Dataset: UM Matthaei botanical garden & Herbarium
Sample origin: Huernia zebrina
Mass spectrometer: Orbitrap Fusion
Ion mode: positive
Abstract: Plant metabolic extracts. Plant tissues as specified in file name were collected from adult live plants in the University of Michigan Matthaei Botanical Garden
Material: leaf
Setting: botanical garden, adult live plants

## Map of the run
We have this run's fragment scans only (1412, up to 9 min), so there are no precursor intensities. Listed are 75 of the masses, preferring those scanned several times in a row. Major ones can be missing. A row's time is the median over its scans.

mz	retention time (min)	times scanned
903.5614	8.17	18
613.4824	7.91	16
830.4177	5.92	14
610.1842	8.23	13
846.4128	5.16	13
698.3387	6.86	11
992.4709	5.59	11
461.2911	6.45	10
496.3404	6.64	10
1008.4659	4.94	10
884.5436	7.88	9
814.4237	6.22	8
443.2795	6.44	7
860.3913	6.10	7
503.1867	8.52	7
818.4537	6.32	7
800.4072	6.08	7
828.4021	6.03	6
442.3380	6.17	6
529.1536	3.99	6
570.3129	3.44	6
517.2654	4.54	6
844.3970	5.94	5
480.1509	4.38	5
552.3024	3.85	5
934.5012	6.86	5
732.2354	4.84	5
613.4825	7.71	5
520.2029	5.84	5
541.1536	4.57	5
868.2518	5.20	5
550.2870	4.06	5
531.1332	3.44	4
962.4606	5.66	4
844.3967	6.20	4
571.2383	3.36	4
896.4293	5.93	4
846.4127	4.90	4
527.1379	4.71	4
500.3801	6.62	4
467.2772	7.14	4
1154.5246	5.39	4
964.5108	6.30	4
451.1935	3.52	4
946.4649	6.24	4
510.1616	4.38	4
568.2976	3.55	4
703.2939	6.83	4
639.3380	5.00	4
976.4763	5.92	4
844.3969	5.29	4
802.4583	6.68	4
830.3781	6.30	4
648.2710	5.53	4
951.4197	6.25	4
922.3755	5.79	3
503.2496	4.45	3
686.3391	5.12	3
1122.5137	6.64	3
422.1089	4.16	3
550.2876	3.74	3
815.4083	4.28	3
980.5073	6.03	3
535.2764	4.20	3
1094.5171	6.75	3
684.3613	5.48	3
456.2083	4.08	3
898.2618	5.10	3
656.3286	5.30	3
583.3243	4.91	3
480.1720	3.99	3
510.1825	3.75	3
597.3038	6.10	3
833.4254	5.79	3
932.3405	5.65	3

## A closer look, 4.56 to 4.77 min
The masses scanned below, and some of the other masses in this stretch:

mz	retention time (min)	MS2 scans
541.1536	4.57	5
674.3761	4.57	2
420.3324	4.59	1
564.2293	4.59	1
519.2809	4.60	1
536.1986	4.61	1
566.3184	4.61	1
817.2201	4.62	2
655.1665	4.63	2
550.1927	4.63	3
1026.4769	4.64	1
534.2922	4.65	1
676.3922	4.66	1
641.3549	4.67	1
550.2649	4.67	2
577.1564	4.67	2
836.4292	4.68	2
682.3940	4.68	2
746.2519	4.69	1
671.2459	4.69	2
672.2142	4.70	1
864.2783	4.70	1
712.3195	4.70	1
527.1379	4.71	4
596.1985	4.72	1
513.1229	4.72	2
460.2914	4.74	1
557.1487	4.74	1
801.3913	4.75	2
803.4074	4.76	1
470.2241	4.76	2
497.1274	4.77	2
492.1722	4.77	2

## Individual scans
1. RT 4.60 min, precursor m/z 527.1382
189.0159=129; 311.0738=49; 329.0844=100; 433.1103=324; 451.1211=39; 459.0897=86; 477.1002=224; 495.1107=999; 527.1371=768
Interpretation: Assigned ions: 495.1107 C20H24NaO13+, 433.1103 C19H22NaO10+, 329.0844 C12H18NaO9+, 311.0738 C12H16NaO8+, 189.0159 C8H6NaO4+. Likely formula C21H28O14 ([M+Na]+, ion C21H28NaO14+). Estimated probability 0.99.

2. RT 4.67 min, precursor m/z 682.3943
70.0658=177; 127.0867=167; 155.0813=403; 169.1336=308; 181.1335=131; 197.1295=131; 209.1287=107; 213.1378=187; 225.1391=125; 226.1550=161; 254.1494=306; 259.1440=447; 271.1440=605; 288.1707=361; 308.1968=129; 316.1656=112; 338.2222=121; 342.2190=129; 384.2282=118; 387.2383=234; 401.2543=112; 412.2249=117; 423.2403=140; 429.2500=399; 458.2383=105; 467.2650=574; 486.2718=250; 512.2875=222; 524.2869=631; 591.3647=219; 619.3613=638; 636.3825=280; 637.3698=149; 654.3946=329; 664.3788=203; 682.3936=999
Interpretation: Small ions: 127.0867 C6H11N2O+, 70.0658 C4H8N+. No confident formula. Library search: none.

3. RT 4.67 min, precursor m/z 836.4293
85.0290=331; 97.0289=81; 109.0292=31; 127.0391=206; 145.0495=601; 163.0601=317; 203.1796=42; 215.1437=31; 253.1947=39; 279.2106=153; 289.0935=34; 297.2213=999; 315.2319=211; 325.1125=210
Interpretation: Fragment formulas: 325.1125 C12H21O10+, 315.2319 C21H31O2+, 297.2213 C21H29O+, 279.2106 C21H27+, 163.0601 C6H11O5+, 85.0290 C4H5O2+. Likely formula C39H62O18 ([M+NH4]+, ion C39H66NO18+). Estimated probability 0.98. Class: Steroids and steroid derivatives.

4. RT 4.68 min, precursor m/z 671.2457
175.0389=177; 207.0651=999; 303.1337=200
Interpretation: Best ion formula, uncertain: C33H39N2O13+. This ion alone may not settle the call. Estimated probability 0.64.

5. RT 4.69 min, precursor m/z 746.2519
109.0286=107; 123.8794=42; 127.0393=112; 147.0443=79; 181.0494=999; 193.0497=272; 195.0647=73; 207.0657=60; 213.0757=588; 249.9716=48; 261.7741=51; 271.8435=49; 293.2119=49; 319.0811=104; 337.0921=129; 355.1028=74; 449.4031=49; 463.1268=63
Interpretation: Small ions: 109.0286 C6H5O2+. No confident formula. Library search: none.

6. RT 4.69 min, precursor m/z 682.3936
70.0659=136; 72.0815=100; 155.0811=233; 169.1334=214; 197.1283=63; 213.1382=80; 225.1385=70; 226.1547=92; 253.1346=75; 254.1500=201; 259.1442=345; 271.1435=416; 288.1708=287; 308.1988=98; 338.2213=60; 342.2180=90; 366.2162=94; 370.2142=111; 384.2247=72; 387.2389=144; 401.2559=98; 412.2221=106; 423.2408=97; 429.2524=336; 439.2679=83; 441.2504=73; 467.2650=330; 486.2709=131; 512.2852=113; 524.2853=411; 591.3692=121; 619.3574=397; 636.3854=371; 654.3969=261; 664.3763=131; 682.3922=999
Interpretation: Neutral losses: CO to 654.3969. Small ions: 72.0815 C4H10N+, 70.0659 C4H8N+. No confident formula. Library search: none.

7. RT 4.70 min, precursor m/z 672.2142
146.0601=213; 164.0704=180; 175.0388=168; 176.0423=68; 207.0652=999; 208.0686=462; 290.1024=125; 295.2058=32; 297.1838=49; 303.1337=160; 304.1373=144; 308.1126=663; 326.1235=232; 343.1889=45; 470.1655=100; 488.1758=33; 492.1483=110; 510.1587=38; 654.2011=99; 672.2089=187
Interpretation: Assigned product ions: 326.1235 C15H20NO7+, 308.1126 C15H18NO6+, 207.0652 C11H11O4+. Best ion formula, uncertain: C29H38NO17+. Estimated probability 0.87.

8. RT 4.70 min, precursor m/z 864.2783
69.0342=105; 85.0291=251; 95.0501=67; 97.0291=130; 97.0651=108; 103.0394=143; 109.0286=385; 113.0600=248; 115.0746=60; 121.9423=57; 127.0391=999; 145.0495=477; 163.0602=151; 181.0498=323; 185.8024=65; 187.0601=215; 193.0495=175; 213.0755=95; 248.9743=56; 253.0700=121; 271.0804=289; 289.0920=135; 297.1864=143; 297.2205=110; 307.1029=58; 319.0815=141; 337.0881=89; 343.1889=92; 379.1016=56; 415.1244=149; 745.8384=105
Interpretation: Peaks explained: 271.0804 C12H15O7+, 187.0601 C8H11O5+, 181.0498 C9H9O4+, 113.0600 C6H9O2+, 109.0286 C6H5O2+, 85.0291 C4H5O2+. Best ion formula, uncertain: C36H50NO23+. Estimated probability 0.84.

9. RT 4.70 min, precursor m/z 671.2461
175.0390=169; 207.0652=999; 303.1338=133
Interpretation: Best ion formula, uncertain: C33H39N2O13+. This ion alone may not settle the call. Estimated probability 0.55.

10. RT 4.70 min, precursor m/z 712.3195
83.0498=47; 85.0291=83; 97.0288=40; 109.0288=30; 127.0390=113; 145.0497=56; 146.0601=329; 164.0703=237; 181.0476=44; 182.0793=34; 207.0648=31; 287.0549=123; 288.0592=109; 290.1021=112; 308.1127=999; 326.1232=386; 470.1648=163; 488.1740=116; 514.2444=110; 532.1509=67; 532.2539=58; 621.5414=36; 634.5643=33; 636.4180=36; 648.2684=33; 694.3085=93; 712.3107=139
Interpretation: Small ions: 85.0291 C4H5O2+. No confident formula. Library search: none.

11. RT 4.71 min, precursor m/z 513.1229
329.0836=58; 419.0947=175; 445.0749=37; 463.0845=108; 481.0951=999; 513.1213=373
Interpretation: Ranked ion formulas (unconfirmed): C16H26N4O13P+, score 0.30; C20H26NaO14+, score 0.12. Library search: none.

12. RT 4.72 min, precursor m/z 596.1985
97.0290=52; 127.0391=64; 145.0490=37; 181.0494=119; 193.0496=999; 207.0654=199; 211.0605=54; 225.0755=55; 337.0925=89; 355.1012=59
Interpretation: Fragment formulas: 207.0654 C11H11O4+, 193.0496 C10H9O4+, 181.0494 C9H9O4+. Likely formula C27H30O14 ([M+NH4]+, ion C27H34NO14+). Estimated probability 0.95. Class: Cinnamic acids and derivatives.

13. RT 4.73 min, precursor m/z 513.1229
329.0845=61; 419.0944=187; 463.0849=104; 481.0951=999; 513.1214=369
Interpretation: Ranked ion formulas (unconfirmed): C16H26N4O13P+, score 0.45. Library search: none.

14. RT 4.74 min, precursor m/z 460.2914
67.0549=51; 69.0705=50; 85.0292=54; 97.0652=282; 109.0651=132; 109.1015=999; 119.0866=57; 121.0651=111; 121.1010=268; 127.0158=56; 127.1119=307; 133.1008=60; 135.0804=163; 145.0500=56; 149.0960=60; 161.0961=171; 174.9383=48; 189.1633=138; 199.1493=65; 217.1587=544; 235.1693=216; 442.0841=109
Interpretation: Best ion formula, uncertain: C23H42NO8+. A better scan would help confirm this. Estimated probability 0.72.

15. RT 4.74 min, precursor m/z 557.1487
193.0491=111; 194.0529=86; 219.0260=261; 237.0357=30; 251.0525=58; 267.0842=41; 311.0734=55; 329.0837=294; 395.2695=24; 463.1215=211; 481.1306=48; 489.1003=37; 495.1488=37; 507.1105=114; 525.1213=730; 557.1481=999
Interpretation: Neutral losses: CH4O to 525.1213. Assigned ions: 525.1213 C21H26NaO14+, 329.0837 C12H18NaO9+. Best ion formula, uncertain: C22H30NaO15+. Estimated probability 0.81.

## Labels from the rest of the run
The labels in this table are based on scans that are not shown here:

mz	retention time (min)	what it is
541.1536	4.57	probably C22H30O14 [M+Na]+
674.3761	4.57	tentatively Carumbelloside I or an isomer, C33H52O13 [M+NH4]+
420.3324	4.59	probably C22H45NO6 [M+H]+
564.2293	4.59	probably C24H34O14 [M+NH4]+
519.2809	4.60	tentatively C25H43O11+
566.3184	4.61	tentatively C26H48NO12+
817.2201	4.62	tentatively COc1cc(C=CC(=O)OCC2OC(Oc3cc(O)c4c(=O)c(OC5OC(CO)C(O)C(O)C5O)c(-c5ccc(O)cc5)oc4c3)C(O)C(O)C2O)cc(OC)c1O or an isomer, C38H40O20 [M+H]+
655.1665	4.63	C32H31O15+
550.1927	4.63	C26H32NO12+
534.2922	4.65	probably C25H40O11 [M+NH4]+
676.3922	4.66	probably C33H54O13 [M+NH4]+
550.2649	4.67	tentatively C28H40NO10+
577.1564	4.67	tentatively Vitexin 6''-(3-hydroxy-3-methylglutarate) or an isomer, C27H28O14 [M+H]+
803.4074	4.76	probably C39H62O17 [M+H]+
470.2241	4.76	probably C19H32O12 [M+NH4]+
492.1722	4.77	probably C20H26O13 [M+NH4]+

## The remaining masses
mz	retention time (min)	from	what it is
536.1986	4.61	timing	probably [M+NH4]+ of the molecule that gives 541.1536 (C22H30O14)
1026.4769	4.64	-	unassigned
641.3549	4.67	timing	probably [M+H-H2O]+ of the molecule that gives 676.3922 (C33H54O13)
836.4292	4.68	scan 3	probably C39H62O18 [M+NH4]+
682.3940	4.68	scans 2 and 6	unassigned
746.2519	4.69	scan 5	unassigned
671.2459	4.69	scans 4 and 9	tentatively C33H39N2O13+
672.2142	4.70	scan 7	tentatively C29H38NO17+
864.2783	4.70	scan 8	tentatively C36H50NO23+
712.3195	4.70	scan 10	unassigned
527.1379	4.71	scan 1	probably C21H28O14 [M+Na]+
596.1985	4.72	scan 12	probably C27H30O14 [M+NH4]+
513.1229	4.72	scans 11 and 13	unassigned
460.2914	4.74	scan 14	tentatively C23H42NO8+
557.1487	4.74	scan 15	tentatively C22H30NaO15+
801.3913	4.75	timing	probably [M+H-H2O]+ of the molecule that gives 836.4292 (C39H62O18)
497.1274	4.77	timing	probably [M+Na]+ of the molecule that gives 492.1722 (C20H26O13)

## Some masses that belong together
- At 4.57 min, 2 masses probably come from one molecule, C22H30O14: 541.1536 [M+Na]+ and 536.1986 [M+NH4]+.
- At 4.66 min, 2 masses probably come from one molecule, C33H54O13: 676.3922 [M+NH4]+ and 641.3549 [M+H-H2O]+.
- At 4.68 min, 2 masses probably come from one molecule, C39H62O18: 836.4292 [M+NH4]+ and 801.3913 [M+H-H2O]+.
- At 4.77 min, 2 masses probably come from one molecule, C20H26O13: 492.1722 [M+NH4]+ and 497.1274 [M+Na]+.